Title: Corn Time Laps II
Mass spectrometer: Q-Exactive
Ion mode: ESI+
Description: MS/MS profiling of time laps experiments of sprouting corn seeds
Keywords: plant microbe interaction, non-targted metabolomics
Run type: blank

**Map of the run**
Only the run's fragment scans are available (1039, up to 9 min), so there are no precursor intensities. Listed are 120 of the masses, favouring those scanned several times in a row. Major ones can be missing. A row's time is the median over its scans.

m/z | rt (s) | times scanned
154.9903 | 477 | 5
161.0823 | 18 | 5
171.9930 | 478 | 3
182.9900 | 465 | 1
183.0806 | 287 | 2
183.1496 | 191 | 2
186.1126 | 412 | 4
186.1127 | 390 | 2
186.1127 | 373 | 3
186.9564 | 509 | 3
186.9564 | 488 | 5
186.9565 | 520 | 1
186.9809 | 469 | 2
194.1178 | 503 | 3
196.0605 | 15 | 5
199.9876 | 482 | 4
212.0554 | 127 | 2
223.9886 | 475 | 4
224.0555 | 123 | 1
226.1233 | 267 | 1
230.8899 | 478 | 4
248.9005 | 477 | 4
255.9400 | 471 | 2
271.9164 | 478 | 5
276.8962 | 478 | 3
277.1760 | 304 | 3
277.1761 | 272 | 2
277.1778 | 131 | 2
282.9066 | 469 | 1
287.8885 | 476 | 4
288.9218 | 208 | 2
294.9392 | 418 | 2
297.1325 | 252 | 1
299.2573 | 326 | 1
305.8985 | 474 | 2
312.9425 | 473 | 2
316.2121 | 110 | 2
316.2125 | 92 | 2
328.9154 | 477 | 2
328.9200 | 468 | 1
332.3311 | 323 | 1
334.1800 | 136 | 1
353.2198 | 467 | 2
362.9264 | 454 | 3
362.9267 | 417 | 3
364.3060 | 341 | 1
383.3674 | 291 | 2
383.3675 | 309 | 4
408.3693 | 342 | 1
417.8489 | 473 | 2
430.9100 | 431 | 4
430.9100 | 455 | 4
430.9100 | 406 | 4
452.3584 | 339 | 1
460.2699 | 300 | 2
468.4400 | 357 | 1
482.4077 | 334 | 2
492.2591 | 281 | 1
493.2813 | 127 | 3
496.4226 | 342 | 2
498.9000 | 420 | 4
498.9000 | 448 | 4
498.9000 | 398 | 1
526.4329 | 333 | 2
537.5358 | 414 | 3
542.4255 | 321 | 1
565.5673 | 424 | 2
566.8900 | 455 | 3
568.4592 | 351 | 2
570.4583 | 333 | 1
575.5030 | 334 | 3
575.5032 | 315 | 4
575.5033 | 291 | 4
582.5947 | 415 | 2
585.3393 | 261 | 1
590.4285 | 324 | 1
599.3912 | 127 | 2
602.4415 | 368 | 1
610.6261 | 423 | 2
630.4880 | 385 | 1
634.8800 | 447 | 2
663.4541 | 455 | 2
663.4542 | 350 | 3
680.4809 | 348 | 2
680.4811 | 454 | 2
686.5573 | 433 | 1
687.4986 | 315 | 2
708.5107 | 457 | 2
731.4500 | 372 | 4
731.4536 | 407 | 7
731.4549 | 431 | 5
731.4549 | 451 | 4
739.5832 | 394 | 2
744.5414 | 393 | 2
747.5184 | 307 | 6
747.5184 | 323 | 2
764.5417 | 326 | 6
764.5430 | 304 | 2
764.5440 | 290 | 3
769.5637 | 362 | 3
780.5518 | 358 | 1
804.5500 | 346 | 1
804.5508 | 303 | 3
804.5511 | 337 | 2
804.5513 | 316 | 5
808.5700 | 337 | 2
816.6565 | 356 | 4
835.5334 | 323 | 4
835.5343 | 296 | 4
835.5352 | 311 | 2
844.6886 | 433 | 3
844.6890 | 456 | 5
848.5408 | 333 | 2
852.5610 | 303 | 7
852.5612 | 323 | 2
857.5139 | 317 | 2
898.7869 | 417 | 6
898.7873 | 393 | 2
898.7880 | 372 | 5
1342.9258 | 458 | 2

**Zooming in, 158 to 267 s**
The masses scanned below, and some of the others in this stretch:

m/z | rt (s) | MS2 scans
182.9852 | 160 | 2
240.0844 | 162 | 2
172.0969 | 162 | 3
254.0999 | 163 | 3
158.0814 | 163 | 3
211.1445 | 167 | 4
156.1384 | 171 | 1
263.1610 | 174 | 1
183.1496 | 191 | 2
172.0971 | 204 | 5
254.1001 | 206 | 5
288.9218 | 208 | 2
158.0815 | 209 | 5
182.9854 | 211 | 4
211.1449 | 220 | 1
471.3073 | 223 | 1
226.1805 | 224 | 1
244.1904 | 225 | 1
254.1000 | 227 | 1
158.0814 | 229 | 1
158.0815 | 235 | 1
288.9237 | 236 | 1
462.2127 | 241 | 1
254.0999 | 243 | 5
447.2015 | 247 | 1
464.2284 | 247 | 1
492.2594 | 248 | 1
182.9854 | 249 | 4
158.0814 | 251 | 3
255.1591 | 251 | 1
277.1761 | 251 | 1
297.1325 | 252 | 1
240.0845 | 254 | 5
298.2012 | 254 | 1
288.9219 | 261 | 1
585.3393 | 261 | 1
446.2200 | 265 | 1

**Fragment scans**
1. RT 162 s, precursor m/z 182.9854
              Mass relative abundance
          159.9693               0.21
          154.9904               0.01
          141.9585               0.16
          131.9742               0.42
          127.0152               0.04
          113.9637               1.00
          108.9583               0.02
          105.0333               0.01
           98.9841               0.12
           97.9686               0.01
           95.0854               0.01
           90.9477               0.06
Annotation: Reads as inorganic or metal-containing ion. (p = 0.80)

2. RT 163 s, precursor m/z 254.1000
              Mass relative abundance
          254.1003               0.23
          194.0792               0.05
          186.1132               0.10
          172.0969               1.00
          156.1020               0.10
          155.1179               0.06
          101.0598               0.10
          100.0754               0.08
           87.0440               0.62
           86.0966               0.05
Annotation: [M+Na]+ of C10H17NO5; best candidate, uncertain: 2-[acetyl(2-acetyloxyethyl)amino]ethyl acetate, CC(=O)OCCN(CCOC(C)=O)C(C)=O. This scan alone may not settle the call. (p = 0.59).
Assigned peaks: 254.1003 precursor | 194.0792 C8H13NNaO3+ loss of C2H4O2 | 186.1132 C9H16NO3+ loss of CHNaO2 | 172.0969 C8H14NO3+ loss of C2H3NaO2 | 156.1020 C8H14NO2+ loss of C2H3NaO3 | 101.0598 C5H9O2+ | 100.0754 C5H10NO+ | 87.0440 C4H7O2+ | 86.0966 C5H12N+
Structure candidates for C10H17NO5 [M+Na]+, most likely first: 2-[acetyl(2-acetyloxyethyl)amino]ethyl acetate, CC(=O)OCCN(CCOC(C)=O)C(C)=O, p=0.59 | none of these, p=0.41

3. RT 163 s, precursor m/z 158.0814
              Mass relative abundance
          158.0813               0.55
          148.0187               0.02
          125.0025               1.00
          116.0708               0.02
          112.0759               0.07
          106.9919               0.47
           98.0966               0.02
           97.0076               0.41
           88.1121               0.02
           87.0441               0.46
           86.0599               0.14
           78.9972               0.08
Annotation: Best ion formula, uncertain: C7H12NO3+. Some main peaks are unassigned, so the spectrum may be mixed.

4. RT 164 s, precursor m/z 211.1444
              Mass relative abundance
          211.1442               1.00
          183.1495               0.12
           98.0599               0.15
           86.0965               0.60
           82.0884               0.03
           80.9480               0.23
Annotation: Tentatively Cyclo(proline-leucine), CC(C)CC1NC(=O)C2CCCN2C1=O or a related isomer (C11H18N2O2, [M+H]+). (p = 0.53). Likely class: Carboxylic acids and derivatives.
Assigned peaks: 211.1442 precursor | 183.1495 C10H19N2O+ loss of CO | 98.0599 C5H8NO+ | 86.0965 C5H12N+
Structure candidates for C11H18N2O2 [M+H]+, most likely first: Cyclo(proline-leucine), CC(C)CC1NC(=O)C2CCCN2C1=O, p=0.44 | none of these, p=0.56

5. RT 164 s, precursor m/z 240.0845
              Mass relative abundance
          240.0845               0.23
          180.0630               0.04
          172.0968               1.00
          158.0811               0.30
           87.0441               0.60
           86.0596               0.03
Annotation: Fragments with one fitting formula: 172.0968 C8H14NO3+, 158.0811 C7H12NO3+, 87.0441 C4H7O2+. Candidate ion formulas, none certain: C9H15NNaO5+ 0.23. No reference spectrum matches.

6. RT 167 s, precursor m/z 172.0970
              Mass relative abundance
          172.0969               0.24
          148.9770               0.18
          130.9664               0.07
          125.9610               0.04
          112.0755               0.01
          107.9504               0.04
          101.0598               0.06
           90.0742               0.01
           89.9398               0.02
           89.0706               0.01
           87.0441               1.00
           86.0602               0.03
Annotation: Best ion formula, uncertain: C8H14NO3+. This scan alone may not settle the call. (p = 0.80).
Assigned peaks: 172.0969 precursor | 101.0598 C5H9O2+ loss of C3H5NO | 87.0441 C4H7O2+ loss of C4H7NO

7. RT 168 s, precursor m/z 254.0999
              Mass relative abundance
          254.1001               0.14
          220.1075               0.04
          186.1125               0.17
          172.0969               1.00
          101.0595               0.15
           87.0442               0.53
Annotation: [M+Na]+ of C10H17NO5; best candidate, uncertain: 2-[acetyl(2-acetyloxyethyl)amino]ethyl acetate, CC(=O)OCCN(CCOC(C)=O)C(C)=O. (p = 0.65).
Assigned peaks: 254.1001 precursor | 186.1125 C9H16NO3+ loss of CHNaO2 | 172.0969 C8H14NO3+ loss of C2H3NaO2 | 101.0595 C5H9O2+ | 87.0442 C4H7O2+
Structure candidates for C10H17NO5 [M+Na]+, most likely first: 2-[acetyl(2-acetyloxyethyl)amino]ethyl acetate, CC(=O)OCCN(CCOC(C)=O)C(C)=O, p=0.65 | none of these, p=0.35

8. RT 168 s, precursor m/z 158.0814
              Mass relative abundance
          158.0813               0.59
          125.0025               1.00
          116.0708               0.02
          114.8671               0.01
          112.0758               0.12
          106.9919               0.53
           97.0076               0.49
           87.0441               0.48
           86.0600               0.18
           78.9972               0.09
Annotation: Best ion formula, uncertain: C7H12NO3+. Some main peaks are unassigned, so the spectrum may be mixed.

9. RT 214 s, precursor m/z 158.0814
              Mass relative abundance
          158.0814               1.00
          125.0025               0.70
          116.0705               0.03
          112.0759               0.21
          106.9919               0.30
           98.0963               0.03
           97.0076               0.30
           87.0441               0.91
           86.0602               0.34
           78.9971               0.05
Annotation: Best ion formula, uncertain: C7H12NO3+. (p = 0.76).
Assigned peaks: 158.0814 precursor | 112.0759 C6H10NO+ loss of CH2O2 | 87.0441 C4H7O2+ loss of C3H5NO | 86.0602 C4H8NO+ loss of C3H4O2

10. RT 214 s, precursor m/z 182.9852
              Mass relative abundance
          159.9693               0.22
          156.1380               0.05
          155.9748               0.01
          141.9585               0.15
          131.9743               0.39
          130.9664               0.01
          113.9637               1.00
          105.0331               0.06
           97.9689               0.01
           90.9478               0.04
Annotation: Reads as inorganic or metal-containing ion. (p = 0.80)

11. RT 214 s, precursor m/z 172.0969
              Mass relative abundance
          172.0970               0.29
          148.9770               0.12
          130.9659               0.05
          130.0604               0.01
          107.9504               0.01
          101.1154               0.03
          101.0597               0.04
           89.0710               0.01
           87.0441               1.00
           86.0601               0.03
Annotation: Best ion formula, uncertain: C8H14NO3+. Possibly formed in the source. (p = 0.81).
Assigned peaks: 172.0970 precursor | 87.0441 C4H7O2+ loss of C4H7NO

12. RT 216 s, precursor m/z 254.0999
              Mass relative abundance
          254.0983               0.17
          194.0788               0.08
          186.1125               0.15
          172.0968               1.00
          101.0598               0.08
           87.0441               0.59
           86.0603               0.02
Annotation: [M+Na]+ of C10H17NO5; best candidate, uncertain: 2-[acetyl(2-acetyloxyethyl)amino]ethyl acetate, CC(=O)OCCN(CCOC(C)=O)C(C)=O. (p = 0.65). Likely class: Carboxylic acids and derivatives.
Assigned peaks: 254.0983 precursor | 194.0788 C8H13NNaO3+ loss of C2H4O2 | 186.1125 C9H16NO3+ loss of CHNaO2 | 172.0968 C8H14NO3+ loss of C2H3NaO2 | 101.0598 C5H9O2+ | 87.0441 C4H7O2+
Structure candidates for C10H17NO5 [M+Na]+, most likely first: 2-[acetyl(2-acetyloxyethyl)amino]ethyl acetate, CC(=O)OCCN(CCOC(C)=O)C(C)=O, p=0.65 | none of these, p=0.35

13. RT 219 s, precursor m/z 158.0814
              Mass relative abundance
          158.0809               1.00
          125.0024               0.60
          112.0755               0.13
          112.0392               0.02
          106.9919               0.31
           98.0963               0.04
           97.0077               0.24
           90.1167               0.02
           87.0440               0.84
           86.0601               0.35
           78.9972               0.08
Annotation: Best ion formula, uncertain: C7H12NO3+. (p = 0.76).
Assigned peaks: 158.0809 precursor | 112.0755 C6H10NO+ loss of CH2O2 | 87.0440 C4H7O2+ loss of C3H5NO | 86.0601 C4H8NO+ loss of C3H4O2

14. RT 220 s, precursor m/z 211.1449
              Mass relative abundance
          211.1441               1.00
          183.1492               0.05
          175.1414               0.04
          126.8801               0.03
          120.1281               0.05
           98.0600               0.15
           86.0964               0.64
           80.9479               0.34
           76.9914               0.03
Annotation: Tentatively Cyclo(proline-leucine), CC(C)CC1NC(=O)C2CCCN2C1=O or a related isomer (C11H18N2O2, [M+H]+). (p = 0.52). Likely class: Carboxylic acids and derivatives.
Assigned peaks: 211.1441 precursor | 183.1492 C10H19N2O+ loss of CO | 98.0600 C5H8NO+ | 86.0964 C5H12N+
Structure candidates for C11H18N2O2 [M+H]+, most likely first: Cyclo(proline-leucine), CC(C)CC1NC(=O)C2CCCN2C1=O, p=0.43 | none of these, p=0.57

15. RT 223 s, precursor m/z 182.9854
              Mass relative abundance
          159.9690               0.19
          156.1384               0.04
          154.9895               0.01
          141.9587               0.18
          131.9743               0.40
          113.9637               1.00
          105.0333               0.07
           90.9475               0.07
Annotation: Reads as inorganic or metal-containing ion. (p = 0.80)

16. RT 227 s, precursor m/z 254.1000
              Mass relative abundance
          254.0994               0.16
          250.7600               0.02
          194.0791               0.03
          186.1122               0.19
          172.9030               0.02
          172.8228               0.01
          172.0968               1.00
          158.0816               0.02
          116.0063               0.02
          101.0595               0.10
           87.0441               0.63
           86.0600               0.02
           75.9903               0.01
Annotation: [M+Na]+ of C10H17NO5; best candidate, uncertain: 2-[acetyl(2-acetyloxyethyl)amino]ethyl acetate, CC(=O)OCCN(CCOC(C)=O)C(C)=O. (p = 0.65).
Assigned peaks: 254.0994 precursor | 186.1122 C9H16NO3+ loss of CHNaO2 | 172.0968 C8H14NO3+ loss of C2H3NaO2 | 101.0595 C5H9O2+ | 87.0441 C4H7O2+
Structure candidates for C10H17NO5 [M+Na]+, most likely first: 2-[acetyl(2-acetyloxyethyl)amino]ethyl acetate, CC(=O)OCCN(CCOC(C)=O)C(C)=O, p=0.65 | none of these, p=0.35

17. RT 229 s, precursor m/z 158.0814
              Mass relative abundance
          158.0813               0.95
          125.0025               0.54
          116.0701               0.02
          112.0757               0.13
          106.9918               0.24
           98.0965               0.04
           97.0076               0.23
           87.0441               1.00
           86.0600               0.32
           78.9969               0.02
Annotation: Best ion formula, uncertain: C7H12NO3+. (p = 0.76).
Assigned peaks: 158.0813 precursor | 112.0757 C6H10NO+ loss of CH2O2 | 87.0441 C4H7O2+ loss of C3H5NO | 86.0600 C4H8NO+ loss of C3H4O2

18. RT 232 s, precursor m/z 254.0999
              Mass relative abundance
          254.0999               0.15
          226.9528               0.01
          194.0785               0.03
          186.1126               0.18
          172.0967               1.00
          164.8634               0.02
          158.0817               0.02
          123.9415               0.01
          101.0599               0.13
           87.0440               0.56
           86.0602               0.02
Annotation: [M+Na]+ of C10H17NO5; best candidate, uncertain: 2-[acetyl(2-acetyloxyethyl)amino]ethyl acetate, CC(=O)OCCN(CCOC(C)=O)C(C)=O. (p = 0.65). Likely class: Carboxylic acids and derivatives.
Assigned peaks: 254.0999 precursor | 186.1126 C9H16NO3+ loss of CHNaO2 | 172.0967 C8H14NO3+ loss of C2H3NaO2 | 101.0599 C5H9O2+ | 87.0440 C4H7O2+
Structure candidates for C10H17NO5 [M+Na]+, most likely first: 2-[acetyl(2-acetyloxyethyl)amino]ethyl acetate, CC(=O)OCCN(CCOC(C)=O)C(C)=O, p=0.65 | none of these, p=0.35

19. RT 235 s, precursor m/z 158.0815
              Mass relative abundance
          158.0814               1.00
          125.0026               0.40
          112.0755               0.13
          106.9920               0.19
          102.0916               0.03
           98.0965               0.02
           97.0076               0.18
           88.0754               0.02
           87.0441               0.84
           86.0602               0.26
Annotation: Best ion formula, uncertain: C7H12NO3+. (p = 0.76).
Assigned peaks: 158.0814 precursor | 112.0755 C6H10NO+ loss of CH2O2 | 87.0441 C4H7O2+ loss of C3H5NO | 86.0602 C4H8NO+ loss of C3H4O2

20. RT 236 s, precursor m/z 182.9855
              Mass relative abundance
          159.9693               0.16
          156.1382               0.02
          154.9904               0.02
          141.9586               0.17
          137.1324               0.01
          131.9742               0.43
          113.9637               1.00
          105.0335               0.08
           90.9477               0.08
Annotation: Reads as inorganic or metal-containing ion. (p = 0.80)

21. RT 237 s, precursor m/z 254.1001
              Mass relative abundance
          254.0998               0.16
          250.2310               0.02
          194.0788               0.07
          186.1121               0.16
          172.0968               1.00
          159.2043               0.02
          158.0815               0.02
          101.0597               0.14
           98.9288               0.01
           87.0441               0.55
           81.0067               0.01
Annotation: [M+Na]+ of C10H17NO5; best candidate, uncertain: 2-[acetyl(2-acetyloxyethyl)amino]ethyl acetate, CC(=O)OCCN(CCOC(C)=O)C(C)=O. (p = 0.65).
Assigned peaks: 254.0998 precursor | 194.0788 C8H13NNaO3+ loss of C2H4O2 | 186.1121 C9H16NO3+ loss of CHNaO2 | 172.0968 C8H14NO3+ loss of C2H3NaO2 | 101.0597 C5H9O2+ | 87.0441 C4H7O2+
Structure candidates for C10H17NO5 [M+Na]+, most likely first: 2-[acetyl(2-acetyloxyethyl)amino]ethyl acetate, CC(=O)OCCN(CCOC(C)=O)C(C)=O, p=0.65 | none of these, p=0.35

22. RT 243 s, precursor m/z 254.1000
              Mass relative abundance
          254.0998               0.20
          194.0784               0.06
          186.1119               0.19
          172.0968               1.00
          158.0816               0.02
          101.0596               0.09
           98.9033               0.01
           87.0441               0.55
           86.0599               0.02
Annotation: [M+Na]+ of C10H17NO5; best candidate, uncertain: 2-[acetyl(2-acetyloxyethyl)amino]ethyl acetate, CC(=O)OCCN(CCOC(C)=O)C(C)=O. (p = 0.65).
Assigned peaks: 254.0998 precursor | 194.0784 C8H13NNaO3+ loss of C2H4O2 | 186.1119 C9H16NO3+ loss of CHNaO2 | 172.0968 C8H14NO3+ loss of C2H3NaO2 | 101.0596 C5H9O2+ | 87.0441 C4H7O2+
Structure candidates for C10H17NO5 [M+Na]+, most likely first: 2-[acetyl(2-acetyloxyethyl)amino]ethyl acetate, CC(=O)OCCN(CCOC(C)=O)C(C)=O, p=0.65 | none of these, p=0.35

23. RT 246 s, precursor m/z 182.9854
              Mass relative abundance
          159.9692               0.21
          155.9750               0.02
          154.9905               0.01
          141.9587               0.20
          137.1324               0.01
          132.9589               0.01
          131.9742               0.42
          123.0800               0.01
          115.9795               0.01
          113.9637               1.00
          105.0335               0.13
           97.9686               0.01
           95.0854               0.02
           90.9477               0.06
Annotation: Reads as inorganic or metal-containing ion. (p = 0.80)

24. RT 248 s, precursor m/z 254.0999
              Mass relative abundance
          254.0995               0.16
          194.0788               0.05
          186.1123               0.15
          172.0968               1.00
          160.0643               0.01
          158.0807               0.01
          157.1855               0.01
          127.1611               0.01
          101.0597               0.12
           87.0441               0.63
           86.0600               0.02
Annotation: [M+Na]+ of C10H17NO5; best candidate, uncertain: 2-[acetyl(2-acetyloxyethyl)amino]ethyl acetate, CC(=O)OCCN(CCOC(C)=O)C(C)=O. (p = 0.65).
Assigned peaks: 254.0995 precursor | 194.0788 C8H13NNaO3+ loss of C2H4O2 | 186.1123 C9H16NO3+ loss of CHNaO2 | 172.0968 C8H14NO3+ loss of C2H3NaO2 | 101.0597 C5H9O2+ | 87.0441 C4H7O2+
Structure candidates for C10H17NO5 [M+Na]+, most likely first: 2-[acetyl(2-acetyloxyethyl)amino]ethyl acetate, CC(=O)OCCN(CCOC(C)=O)C(C)=O, p=0.65 | none of these, p=0.35

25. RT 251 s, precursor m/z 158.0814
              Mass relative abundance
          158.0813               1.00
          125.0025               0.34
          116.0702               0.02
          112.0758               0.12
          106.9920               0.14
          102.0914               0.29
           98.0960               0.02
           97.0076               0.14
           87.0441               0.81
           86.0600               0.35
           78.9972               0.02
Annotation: Best ion formula, uncertain: C7H12NO3+. (p = 0.76).
Assigned peaks: 158.0813 precursor | 112.0758 C6H10NO+ loss of CH2O2 | 102.0914 C5H12NO+ loss of C2O2 | 87.0441 C4H7O2+ loss of C3H5NO | 86.0600 C4H8NO+ loss of C3H4O2

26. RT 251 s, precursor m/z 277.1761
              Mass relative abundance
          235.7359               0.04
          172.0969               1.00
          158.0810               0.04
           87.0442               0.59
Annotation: Best ion formula, uncertain: C12H25N2O5+. (p = 0.90).
Assigned peaks: 172.0969 C8H14NO3+ | 87.0442 C4H7O2+

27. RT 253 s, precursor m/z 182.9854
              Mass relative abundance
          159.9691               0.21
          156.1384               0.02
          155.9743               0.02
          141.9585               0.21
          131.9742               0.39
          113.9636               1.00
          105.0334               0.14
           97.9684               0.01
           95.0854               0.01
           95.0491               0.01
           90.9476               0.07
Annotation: Reads as inorganic or metal-containing ion. (p = 0.80)

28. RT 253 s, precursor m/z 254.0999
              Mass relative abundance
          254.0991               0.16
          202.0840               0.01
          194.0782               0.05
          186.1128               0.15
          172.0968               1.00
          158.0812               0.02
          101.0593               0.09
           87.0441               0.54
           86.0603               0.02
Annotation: [M+Na]+ of C10H17NO5; best candidate, uncertain: 2-[acetyl(2-acetyloxyethyl)amino]ethyl acetate, CC(=O)OCCN(CCOC(C)=O)C(C)=O. (p = 0.65).
Assigned peaks: 254.0991 precursor | 194.0782 C8H13NNaO3+ loss of C2H4O2 | 186.1128 C9H16NO3+ loss of CHNaO2 | 172.0968 C8H14NO3+ loss of C2H3NaO2 | 101.0593 C5H9O2+ | 87.0441 C4H7O2+
Structure candidates for C10H17NO5 [M+Na]+, most likely first: 2-[acetyl(2-acetyloxyethyl)amino]ethyl acetate, CC(=O)OCCN(CCOC(C)=O)C(C)=O, p=0.65 | none of these, p=0.35

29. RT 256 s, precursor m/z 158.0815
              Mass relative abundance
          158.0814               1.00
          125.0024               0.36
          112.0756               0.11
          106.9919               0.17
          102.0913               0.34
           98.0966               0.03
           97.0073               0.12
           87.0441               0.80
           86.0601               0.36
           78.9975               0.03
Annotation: Best ion formula, uncertain: C7H12NO3+. (p = 0.76).
Assigned peaks: 158.0814 precursor | 112.0756 C6H10NO+ loss of CH2O2 | 102.0913 C5H12NO+ loss of C2O2 | 87.0441 C4H7O2+ loss of C3H5NO | 86.0601 C4H8NO+ loss of C3H4O2

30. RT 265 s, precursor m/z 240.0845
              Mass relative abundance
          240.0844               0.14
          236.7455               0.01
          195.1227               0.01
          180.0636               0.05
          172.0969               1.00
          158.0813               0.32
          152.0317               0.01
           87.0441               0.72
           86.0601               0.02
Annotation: C9H15NNaO5+; most likely C9H15NO5 as [M+Na]+. No structure assigned. This ion alone may not settle the call. (p = 0.92).
Assigned peaks: 240.0844 precursor | 180.0636 C7H11NNaO3+ loss of C2H4O2 | 172.0969 C8H14NO3+ loss of CHNaO2 | 158.0813 C7H12NO3+ loss of C2H3NaO2 | 87.0441 C4H7O2+

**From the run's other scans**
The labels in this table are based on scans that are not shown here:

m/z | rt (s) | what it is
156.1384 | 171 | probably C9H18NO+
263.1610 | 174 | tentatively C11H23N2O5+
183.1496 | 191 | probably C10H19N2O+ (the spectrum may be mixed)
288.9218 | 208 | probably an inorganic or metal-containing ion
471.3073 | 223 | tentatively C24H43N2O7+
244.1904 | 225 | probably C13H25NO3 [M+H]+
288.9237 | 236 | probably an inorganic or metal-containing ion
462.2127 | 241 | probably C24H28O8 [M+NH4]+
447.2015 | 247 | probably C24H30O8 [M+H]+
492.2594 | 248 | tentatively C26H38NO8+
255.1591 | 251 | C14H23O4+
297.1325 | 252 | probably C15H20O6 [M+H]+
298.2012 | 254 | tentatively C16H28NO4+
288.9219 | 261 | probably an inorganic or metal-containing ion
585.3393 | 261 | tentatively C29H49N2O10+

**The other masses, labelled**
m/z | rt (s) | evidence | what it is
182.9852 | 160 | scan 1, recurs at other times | probably an inorganic or metal-containing ion (perhaps background, or a peak's tail)
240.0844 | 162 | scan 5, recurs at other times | unlabelled (perhaps background, or a peak's tail)
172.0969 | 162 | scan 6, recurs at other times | tentatively C8H14NO3+ (perhaps background, or a peak's tail)
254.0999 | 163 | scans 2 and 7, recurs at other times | tentatively 2-[acetyl(2-acetyloxyethyl)amino]ethyl acetate, C10H17NO5 [M+Na]+, usually a lab contaminant (perhaps background, or a peak's tail)
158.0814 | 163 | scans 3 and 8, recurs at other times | tentatively C7H12NO3+ (the spectrum may be mixed) (perhaps background, or a peak's tail)
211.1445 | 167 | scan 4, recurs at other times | tentatively Cyclo(proline-leucine) or an isomer, C11H18N2O2 [M+H]+ (perhaps background, or a peak's tail)
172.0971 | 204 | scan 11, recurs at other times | tentatively C8H14NO3+ (perhaps background, or a peak's tail)
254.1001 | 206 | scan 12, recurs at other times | tentatively 2-[acetyl(2-acetyloxyethyl)amino]ethyl acetate, C10H17NO5 [M+Na]+, usually a lab contaminant (perhaps background, or a peak's tail)
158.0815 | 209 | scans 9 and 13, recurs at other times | tentatively C7H12NO3+ (perhaps background, or a peak's tail)
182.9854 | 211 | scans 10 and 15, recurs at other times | probably an inorganic or metal-containing ion (perhaps background, or a peak's tail)
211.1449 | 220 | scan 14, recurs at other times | tentatively Cyclo(proline-leucine) or an isomer, C11H18N2O2 [M+H]+ (perhaps background, or a peak's tail)
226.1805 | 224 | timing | probably [M+H-H2O]+ of the molecule that gives 244.1904 (C13H25NO3)
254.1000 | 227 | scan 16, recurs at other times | tentatively 2-[acetyl(2-acetyloxyethyl)amino]ethyl acetate, C10H17NO5 [M+Na]+, usually a lab contaminant (perhaps background, or a peak's tail)
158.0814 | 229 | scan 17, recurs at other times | tentatively C7H12NO3+ (perhaps background, or a peak's tail)
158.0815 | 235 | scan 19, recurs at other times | tentatively C7H12NO3+ (perhaps background, or a peak's tail)
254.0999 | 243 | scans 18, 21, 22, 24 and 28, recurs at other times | tentatively 2-[acetyl(2-acetyloxyethyl)amino]ethyl acetate, C10H17NO5 [M+Na]+, usually a lab contaminant (perhaps background, or a peak's tail)
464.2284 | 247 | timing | probably [M+NH4]+ of the molecule that gives 447.2015 (C24H30O8)
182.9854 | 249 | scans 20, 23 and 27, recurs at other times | probably an inorganic or metal-containing ion (perhaps background, or a peak's tail)
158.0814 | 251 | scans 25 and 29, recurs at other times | tentatively C7H12NO3+ (perhaps background, or a peak's tail)
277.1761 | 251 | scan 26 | tentatively C12H25N2O5+
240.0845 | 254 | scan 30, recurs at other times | probably C9H15NO5 [M+Na]+ (perhaps background, or a peak's tail)
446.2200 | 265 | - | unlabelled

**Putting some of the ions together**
- At 225 s, 2 masses probably come from one molecule, C13H25NO3: 244.1904 [M+H]+ and 226.1805 [M+H-H2O]+.
- At 247 s, 2 masses probably come from one molecule, C24H30O8: 447.2015 [M+H]+ and 464.2284 [M+NH4]+.